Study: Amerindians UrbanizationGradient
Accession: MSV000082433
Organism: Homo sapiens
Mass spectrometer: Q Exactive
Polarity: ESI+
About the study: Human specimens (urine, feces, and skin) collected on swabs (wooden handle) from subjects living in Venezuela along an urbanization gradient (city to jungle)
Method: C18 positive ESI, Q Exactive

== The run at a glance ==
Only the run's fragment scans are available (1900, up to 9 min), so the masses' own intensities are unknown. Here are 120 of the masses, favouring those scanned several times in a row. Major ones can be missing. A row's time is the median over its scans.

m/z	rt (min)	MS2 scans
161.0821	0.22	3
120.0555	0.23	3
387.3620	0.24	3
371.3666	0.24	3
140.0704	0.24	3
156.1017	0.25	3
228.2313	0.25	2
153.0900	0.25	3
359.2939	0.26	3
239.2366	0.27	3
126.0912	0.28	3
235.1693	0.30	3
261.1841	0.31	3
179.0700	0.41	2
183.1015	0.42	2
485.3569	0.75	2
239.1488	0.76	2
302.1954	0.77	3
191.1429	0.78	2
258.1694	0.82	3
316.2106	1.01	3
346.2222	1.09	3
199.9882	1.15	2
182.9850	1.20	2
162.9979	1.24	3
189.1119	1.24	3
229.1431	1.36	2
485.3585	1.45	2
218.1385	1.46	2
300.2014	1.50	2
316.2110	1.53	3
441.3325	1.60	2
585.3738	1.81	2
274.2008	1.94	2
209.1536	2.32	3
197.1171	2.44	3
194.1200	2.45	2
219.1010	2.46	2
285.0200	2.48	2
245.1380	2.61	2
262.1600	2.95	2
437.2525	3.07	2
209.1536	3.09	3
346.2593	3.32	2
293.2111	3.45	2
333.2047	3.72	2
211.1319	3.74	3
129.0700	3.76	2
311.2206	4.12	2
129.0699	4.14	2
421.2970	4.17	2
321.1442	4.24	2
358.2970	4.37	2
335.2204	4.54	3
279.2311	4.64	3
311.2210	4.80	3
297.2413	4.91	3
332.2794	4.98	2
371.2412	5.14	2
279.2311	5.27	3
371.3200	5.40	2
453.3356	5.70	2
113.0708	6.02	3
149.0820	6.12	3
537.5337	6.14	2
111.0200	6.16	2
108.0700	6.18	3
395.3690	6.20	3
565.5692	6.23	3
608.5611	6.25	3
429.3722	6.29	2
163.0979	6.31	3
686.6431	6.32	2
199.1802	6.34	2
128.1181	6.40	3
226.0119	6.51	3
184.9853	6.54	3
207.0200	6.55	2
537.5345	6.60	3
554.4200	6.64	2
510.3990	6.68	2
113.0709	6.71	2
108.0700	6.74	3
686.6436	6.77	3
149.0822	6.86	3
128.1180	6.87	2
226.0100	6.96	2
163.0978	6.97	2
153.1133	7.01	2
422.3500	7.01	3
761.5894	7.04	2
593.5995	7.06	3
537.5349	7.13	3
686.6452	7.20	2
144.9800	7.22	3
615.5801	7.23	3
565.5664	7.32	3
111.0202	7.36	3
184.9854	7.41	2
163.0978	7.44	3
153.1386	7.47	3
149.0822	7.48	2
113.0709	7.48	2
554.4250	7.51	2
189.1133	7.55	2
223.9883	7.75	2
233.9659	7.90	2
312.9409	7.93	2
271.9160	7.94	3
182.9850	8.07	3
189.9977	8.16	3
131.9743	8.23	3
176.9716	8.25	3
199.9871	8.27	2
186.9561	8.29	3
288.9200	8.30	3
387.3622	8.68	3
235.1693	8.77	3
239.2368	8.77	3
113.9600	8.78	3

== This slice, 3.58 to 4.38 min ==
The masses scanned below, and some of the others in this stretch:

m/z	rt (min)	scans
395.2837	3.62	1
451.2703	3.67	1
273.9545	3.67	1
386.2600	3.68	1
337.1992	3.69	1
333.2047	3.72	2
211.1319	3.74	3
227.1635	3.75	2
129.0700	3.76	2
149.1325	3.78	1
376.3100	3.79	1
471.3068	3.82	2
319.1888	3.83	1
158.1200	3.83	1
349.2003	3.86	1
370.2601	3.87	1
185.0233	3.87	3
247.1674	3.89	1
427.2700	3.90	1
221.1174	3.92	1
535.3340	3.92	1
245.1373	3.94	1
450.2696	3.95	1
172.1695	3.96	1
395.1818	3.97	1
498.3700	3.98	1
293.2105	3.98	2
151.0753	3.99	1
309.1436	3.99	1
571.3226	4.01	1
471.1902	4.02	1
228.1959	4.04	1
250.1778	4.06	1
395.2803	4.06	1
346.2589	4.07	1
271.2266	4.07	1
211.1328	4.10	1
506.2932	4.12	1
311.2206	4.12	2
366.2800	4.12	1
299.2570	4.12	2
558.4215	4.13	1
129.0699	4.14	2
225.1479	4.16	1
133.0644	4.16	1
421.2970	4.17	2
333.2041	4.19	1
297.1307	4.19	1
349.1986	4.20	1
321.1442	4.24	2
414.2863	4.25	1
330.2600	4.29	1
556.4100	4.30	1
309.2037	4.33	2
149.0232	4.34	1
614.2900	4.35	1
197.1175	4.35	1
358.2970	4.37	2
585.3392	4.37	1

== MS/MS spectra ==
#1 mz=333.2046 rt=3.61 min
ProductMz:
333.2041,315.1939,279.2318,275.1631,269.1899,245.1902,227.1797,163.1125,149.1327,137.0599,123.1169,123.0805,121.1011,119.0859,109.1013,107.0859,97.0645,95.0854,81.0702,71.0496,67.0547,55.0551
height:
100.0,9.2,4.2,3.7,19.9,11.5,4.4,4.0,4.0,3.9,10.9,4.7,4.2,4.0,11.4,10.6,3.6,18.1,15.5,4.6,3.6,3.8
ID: Ion formula C20H29O4+; adduct and structure open. A better scan would help confirm this.
Assigned peaks: 333.2041 C20H29O4+ (precursor); 315.1939 C20H27O3+; 275.1631 C17H23O3+; 269.1899 C19H25O+; 245.1902 C17H25O+; 227.1797 C17H23+; 163.1125 C11H15O+; 149.1327 C11H17+; 137.0599 C8H9O2+; 123.1169 C9H15+; 123.0805 C8H11O+; 119.0859 C9H11+; 109.1013 C8H13+; 107.0859 C8H11+; 97.0645 C6H9O+; 95.0854 C7H11+; 81.0702 C6H9+; 71.0496 C4H7O+; 67.0547 C5H7+; 55.0551 C4H7+

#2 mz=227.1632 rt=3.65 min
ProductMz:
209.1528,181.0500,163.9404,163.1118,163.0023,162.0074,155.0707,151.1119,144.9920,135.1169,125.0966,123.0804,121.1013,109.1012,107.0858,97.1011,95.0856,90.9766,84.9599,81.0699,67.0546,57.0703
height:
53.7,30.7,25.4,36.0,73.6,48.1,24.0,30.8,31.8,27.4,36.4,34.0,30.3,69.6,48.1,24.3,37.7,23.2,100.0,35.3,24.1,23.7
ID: Likely formula C13H22O3 ([M+H]+, ion C13H23O3+). A better scan would help confirm this.
Assigned peaks: 209.1528 C13H21O2+; 163.1118 C11H15O+; 155.0707 C8H11O3+; 151.1119 C10H15O+; 135.1169 C10H15+; 125.0966 C8H13O+; 123.0804 C8H11O+; 109.1012 C8H13+; 107.0858 C8H11+; 97.1011 C7H13+; 95.0856 C7H11+; 81.0699 C6H9+; 67.0546 C5H7+; 57.0703 C4H9+

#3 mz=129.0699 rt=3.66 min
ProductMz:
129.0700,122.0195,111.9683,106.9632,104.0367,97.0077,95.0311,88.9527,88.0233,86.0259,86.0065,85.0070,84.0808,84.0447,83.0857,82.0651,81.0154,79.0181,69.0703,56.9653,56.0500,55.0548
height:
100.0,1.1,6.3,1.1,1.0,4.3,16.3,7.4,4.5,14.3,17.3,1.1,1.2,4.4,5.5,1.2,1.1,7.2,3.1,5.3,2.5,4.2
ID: Best ion formula, uncertain: C10H9+.

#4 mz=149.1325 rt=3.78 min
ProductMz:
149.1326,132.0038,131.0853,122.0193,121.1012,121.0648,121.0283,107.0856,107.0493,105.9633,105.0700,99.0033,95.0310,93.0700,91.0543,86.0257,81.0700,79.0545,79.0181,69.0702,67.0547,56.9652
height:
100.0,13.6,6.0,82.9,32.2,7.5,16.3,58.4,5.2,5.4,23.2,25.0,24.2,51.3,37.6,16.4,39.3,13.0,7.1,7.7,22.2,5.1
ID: Ion formula C11H17+; adduct and structure open. A better scan would help confirm this.
Assigned peaks: 149.1326 C11H17+ (precursor); 107.0856 C8H11+; 105.0700 C8H9+; 93.0700 C7H9+; 91.0543 C7H7+; 81.0700 C6H9+; 79.0545 C6H7+; 69.0702 C5H9+; 67.0547 C5H7+

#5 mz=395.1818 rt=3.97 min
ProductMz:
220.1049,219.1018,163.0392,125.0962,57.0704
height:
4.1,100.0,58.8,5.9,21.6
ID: Tentative formulas, best first: C19H27N2O7+ 0.16. Small ions: 57.0704 C4H9+.

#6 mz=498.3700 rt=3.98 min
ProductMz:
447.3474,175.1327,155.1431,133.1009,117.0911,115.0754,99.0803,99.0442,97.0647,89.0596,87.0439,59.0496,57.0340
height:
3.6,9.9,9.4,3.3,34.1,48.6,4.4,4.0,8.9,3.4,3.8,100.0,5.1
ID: Tentative formulas, best first: C28H53NO4P+ 0.21. Small ions: 59.0496 C3H7O+, 57.0340 C3H5O+.

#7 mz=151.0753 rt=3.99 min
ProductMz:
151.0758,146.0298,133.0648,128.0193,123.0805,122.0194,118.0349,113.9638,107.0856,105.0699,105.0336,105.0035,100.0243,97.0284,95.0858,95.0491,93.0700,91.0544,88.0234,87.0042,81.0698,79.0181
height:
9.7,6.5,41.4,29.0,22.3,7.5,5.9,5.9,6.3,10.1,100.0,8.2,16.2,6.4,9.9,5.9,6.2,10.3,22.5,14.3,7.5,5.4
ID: Likely formula C9H10O2 ([M+H]+, ion C9H11O2+).
Chance of each structure for C9H10O2 [M+H]+: Hydrocinnamic acid, O=C(O)CCc1ccccc1, p=13%; Phenylacetylcarbinol, CC(=O)C(O)c1ccccc1, p=11%; Benzyl acetate, CC(=O)OCc1ccccc1, p=4%; none of these, p=72%
Assigned peaks: 151.0758 C9H11O2+ (precursor); 133.0648 C9H9O+; 123.0805 C8H11O+; 107.0856 C8H11+; 105.0699 C8H9+; 105.0336 C7H5O+; 97.0284 C5H5O2+; 95.0858 C7H11+; 95.0491 C6H7O+; 93.0700 C7H9+; 91.0544 C7H7+; 81.0698 C6H9+; 79.0181 C5H3O+

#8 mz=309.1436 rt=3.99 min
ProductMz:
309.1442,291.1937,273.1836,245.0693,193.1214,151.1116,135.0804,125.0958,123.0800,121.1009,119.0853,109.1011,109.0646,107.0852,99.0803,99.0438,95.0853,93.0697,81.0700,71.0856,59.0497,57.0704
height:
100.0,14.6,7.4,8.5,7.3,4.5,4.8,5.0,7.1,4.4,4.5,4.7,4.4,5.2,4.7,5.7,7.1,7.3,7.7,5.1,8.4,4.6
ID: Small ions: 119.0853 C9H11+, 109.1011 C8H13+, 107.0852 C8H11+, 95.0853 C7H11+, 93.0697 C7H9+, 81.0700 C6H9+, 71.0856 C5H11+, 59.0497 C3H7O+, 57.0704 C4H9+.

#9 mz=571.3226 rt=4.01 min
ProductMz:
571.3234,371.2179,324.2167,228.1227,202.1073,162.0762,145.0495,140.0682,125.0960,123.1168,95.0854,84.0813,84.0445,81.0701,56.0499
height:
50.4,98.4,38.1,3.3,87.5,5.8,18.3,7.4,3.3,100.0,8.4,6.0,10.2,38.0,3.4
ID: Tentative formulas, best first: C28H47N2O10+ 0.14. Small ions: 123.1168 C9H15+, 95.0854 C7H11+, 84.0813 C5H10N+, 84.0445 C4H6NO+, 81.0701 C6H9+.

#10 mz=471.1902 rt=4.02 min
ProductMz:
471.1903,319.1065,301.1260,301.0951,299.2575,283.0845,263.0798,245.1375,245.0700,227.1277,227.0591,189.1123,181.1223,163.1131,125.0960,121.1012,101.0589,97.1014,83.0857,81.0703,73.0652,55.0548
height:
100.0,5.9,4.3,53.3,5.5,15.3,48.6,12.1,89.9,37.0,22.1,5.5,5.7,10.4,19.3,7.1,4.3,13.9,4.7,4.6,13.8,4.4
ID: Tentative formulas, best first: C28H27N2O5+ 0.12. Small ions: 97.1014 C7H13+, 83.0857 C6H11+, 81.0703 C6H9+, 73.0652 C4H9O+.

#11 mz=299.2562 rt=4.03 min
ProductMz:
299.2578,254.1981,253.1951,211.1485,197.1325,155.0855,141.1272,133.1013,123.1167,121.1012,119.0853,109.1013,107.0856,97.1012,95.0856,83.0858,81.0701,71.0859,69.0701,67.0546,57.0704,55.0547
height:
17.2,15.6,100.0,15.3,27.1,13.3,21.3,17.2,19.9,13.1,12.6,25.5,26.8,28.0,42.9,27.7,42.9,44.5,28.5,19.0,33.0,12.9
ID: Ion formula C18H35O3+; adduct and structure open.
Chance of each structure for C18H34O3 [M+H]+: FA 18:1+1O, CCCCCCCCC1OC1CCCCCCCC(=O)O, p=11%; 10-Oxooctadecanoic acid, CCCCCCCCC(=O)CCCCCCCCC(=O)O, p=4%; none of these, p=85%
Assigned peaks: 299.2578 C18H35O3+ (precursor); 141.1272 C9H17O+; 133.1013 C10H13+; 123.1167 C9H15+; 119.0853 C9H11+; 109.1013 C8H13+; 107.0856 C8H11+; 97.1012 C7H13+; 95.0856 C7H11+; 83.0858 C6H11+; 81.0701 C6H9+; 71.0859 C5H11+; 69.0701 C5H9+; 67.0546 C5H7+; 57.0704 C4H9+; 55.0547 C4H7+

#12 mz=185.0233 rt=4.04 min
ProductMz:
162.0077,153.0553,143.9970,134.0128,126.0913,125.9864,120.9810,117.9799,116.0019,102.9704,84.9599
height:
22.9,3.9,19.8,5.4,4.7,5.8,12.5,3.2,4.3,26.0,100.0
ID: Probably not a sample metabolite as such: calcium adduct ion, CaC5H9N2O3+.

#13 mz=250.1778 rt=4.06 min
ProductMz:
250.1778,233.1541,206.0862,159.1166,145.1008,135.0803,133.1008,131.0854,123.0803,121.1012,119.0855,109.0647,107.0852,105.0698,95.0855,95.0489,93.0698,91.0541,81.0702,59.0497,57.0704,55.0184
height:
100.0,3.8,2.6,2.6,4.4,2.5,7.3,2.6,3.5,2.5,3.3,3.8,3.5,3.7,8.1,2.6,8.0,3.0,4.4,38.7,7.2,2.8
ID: Best ion formula, uncertain: C13H25NNaO2+. This ion alone may not settle the call.
Assigned peaks: 250.1778 C13H25NNaO2+ (precursor); 159.1166 C12H15+; 145.1008 C11H13+; 135.0803 C9H11O+; 133.1008 C10H13+; 131.0854 C10H11+; 123.0803 C8H11O+; 119.0855 C9H11+; 109.0647 C7H9O+; 107.0852 C8H11+; 105.0698 C8H9+; 95.0855 C7H11+; 95.0489 C6H7O+; 93.0698 C7H9+; 91.0541 C7H7+; 81.0702 C6H9+; 59.0497 C3H7O+; 57.0704 C4H9+; 55.0184 C3H3O+

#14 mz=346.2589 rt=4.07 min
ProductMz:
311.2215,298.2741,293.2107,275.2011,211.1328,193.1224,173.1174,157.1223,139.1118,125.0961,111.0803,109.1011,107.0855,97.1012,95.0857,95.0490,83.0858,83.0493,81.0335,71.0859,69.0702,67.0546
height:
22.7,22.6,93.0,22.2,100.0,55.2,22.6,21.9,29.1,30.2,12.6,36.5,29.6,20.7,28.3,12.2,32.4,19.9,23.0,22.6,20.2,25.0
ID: Likely formula C18H32O5 ([M+NH4]+, ion C18H36NO5+).
Assigned peaks: 311.2215 C18H31O4+; 293.2107 C18H29O3+; 275.2011 C18H27O2+; 173.1174 C9H17O3+; 157.1223 C9H17O2+; 139.1118 C9H15O+; 125.0961 C8H13O+; 111.0803 C7H11O+; 109.1011 C8H13+; 107.0855 C8H11+; 97.1012 C7H13+; 95.0857 C7H11+; 95.0490 C6H7O+; 83.0858 C6H11+; 83.0493 C5H7O+; 81.0335 C5H5O+; 71.0859 C5H11+; 69.0702 C5H9+; 67.0546 C5H7+

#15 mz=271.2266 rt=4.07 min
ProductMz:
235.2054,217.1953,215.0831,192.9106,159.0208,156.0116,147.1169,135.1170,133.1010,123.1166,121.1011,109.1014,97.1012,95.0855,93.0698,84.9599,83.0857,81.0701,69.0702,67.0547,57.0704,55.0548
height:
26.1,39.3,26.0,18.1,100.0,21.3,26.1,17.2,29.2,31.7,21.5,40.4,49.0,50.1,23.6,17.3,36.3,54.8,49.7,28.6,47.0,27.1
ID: Likely formula C16H30O3 ([M+H]+, ion C16H31O3+).
Assigned peaks: 235.2054 C16H27O+; 217.1953 C16H25+; 147.1169 C11H15+; 135.1170 C10H15+; 133.1010 C10H13+; 123.1166 C9H15+; 109.1014 C8H13+; 97.1012 C7H13+; 95.0855 C7H11+; 93.0698 C7H9+; 83.0857 C6H11+; 81.0701 C6H9+; 69.0702 C5H9+; 67.0547 C5H7+; 57.0704 C4H9+; 55.0548 C4H7+

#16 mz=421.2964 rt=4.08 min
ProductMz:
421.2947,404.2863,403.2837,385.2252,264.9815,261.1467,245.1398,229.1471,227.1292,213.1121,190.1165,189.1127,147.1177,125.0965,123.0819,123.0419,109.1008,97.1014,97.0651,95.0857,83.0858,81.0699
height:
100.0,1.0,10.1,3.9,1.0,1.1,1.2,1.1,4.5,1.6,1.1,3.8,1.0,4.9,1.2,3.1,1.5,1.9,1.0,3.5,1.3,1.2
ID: Tentative formulas, best first: C25H41O5+ 0.67; C26H37N4O+ 0.33. If C25H41O5+: fragment formulas: 403.2837 C25H39O4+, 245.1398 C12H21O5+, 227.1292 C12H19O4+, 213.1121 C11H17O4+, 189.1127 C9H17O4+, 147.1177 C11H15+, 125.0965 C8H13O+, 109.1008 C8H13+, 97.1014 C7H13+, 97.0651 C6H9O+, 95.0857 C7H11+, 83.0858 C6H11+, 81.0699 C6H9+.

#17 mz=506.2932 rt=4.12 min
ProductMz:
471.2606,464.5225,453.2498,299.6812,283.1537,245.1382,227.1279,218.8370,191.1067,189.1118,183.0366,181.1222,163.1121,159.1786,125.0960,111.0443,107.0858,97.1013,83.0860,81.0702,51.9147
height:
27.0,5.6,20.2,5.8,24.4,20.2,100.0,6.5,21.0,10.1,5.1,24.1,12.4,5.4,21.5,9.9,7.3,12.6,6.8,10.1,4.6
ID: Likely formula C24H40O10 ([M+NH4]+, ion C24H44NO10+).
Assigned peaks: 471.2606 C24H39O9+; 453.2498 C24H37O8+; 283.1537 C15H23O5+; 245.1382 C12H21O5+; 227.1279 C12H19O4+; 191.1067 C12H15O2+; 189.1118 C9H17O4+; 181.1222 C11H17O2+; 163.1121 C11H15O+; 125.0960 C8H13O+; 111.0443 C6H7O2+; 107.0858 C8H11+; 97.1013 C7H13+; 83.0860 C6H11+; 81.0702 C6H9+

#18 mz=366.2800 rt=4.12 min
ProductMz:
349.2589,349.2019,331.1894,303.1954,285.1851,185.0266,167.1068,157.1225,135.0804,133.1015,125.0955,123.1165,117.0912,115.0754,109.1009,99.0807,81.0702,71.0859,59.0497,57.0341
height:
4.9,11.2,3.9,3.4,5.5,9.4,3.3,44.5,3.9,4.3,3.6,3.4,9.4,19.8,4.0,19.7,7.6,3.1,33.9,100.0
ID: Small ions: 81.0702 C6H9+, 59.0497 C3H7O+, 57.0341 C3H5O+.

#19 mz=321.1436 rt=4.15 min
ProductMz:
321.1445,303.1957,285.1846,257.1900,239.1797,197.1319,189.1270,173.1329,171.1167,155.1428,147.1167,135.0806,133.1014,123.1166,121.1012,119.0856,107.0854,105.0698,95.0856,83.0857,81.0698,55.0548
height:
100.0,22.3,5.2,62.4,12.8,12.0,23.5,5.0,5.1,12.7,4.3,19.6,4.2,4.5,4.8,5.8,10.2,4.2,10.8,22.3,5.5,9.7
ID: Best ion formula, uncertain: C16H21N2O5+. This spectrum alone may not be enough to confirm it.

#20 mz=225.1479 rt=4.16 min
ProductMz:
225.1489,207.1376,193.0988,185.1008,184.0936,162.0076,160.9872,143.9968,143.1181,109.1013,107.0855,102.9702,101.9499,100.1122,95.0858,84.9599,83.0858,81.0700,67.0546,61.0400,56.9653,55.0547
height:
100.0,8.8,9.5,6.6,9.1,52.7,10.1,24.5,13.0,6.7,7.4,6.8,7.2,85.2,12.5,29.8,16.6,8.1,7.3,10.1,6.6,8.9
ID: Best ion formula, uncertain: C13H21O3+.

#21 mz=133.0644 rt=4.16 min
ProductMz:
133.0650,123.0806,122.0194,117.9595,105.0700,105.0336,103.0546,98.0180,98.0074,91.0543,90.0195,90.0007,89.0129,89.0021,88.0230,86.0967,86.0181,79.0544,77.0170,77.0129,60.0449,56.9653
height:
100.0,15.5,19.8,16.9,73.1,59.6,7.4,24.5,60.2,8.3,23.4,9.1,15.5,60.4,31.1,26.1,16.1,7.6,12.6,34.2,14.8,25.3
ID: Mass differences fit CO to 105.0700, C2H4 to 105.0336, CH2O to 103.0546, C2H2O to 91.0543. Small ions: 105.0700 C8H9+, 103.0546 C8H7+, 91.0543 C7H7+, 86.0967 C5H12N+, 79.0544 C6H7+. Often a marker: 86.0967 (leucine or isoleucine immonium); isomers are possible.

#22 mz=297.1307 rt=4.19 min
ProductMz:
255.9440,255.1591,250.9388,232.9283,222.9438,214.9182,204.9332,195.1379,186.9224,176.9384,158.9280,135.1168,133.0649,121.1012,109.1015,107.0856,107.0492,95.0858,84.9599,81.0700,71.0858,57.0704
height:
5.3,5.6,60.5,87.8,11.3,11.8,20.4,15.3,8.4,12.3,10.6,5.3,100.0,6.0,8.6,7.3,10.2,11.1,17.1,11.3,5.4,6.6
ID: Likely formula C15H20O6 ([M+H]+, ion C15H21O6+). Much of the strong signal is not assigned to this ion.

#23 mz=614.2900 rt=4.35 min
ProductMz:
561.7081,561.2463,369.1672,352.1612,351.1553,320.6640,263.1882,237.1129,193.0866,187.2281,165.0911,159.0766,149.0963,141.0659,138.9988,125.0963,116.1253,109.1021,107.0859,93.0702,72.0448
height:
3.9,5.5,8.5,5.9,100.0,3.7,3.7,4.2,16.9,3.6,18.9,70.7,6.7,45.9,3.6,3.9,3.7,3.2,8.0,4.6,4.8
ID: Small ions: 141.0659 C6H9N2O2+, 107.0859 C8H11+.

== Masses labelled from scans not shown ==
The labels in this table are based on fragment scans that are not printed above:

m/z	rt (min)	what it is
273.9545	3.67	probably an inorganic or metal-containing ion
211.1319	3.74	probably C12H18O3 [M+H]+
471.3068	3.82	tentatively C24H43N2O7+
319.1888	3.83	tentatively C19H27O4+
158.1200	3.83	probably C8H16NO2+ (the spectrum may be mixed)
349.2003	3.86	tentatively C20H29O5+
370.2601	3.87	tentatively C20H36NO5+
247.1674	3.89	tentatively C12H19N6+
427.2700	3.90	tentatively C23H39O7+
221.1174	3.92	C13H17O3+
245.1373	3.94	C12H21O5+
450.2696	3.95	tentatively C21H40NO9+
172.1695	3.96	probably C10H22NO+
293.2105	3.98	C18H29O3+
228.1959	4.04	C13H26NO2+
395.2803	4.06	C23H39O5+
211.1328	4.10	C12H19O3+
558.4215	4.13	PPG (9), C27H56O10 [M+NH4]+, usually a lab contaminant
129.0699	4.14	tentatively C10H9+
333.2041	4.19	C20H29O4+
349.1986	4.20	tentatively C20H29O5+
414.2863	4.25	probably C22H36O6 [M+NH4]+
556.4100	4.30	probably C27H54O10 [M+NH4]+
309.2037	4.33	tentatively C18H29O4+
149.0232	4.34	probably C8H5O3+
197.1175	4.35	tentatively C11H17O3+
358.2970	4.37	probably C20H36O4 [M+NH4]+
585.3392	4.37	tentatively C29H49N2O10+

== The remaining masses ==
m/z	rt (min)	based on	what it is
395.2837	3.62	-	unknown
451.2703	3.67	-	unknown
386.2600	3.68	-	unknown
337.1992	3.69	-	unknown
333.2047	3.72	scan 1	probably C20H29O4+
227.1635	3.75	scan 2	probably C13H22O3 [M+H]+
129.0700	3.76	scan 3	tentatively C10H9+
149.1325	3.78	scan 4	probably C11H17+
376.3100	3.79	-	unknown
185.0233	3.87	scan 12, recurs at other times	probably a calcium adduct ion (perhaps background, or a peak's tail)
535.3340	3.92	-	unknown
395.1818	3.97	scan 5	unknown
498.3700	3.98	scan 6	unknown
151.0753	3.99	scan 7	probably C9H10O2 [M+H]+
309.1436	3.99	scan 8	unknown
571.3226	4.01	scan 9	unknown
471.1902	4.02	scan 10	unknown
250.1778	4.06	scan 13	tentatively C13H25NNaO2+
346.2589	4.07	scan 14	probably C18H32O5 [M+NH4]+
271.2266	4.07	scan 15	probably C16H30O3 [M+H]+
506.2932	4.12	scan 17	probably C24H40O10 [M+NH4]+
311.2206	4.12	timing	probably [M+H-H2O]+ of the molecule that gives 346.2589 (C18H32O5)
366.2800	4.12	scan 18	unknown
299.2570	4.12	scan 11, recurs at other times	C18H35O3+ (perhaps background, or a peak's tail)
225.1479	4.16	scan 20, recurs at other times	tentatively C13H21O3+ (perhaps background, or a peak's tail)
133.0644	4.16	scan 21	unknown
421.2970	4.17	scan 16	unknown
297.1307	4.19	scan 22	probably C15H20O6 [M+H]+ (the spectrum may be mixed)
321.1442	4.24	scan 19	tentatively C16H21N2O5+
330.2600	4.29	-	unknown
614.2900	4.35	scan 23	unknown

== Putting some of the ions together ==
- At 4.07 min, 2 masses probably come from one molecule, C18H32O5: 346.2589 [M+NH4]+ and 311.2206 [M+H-H2O]+.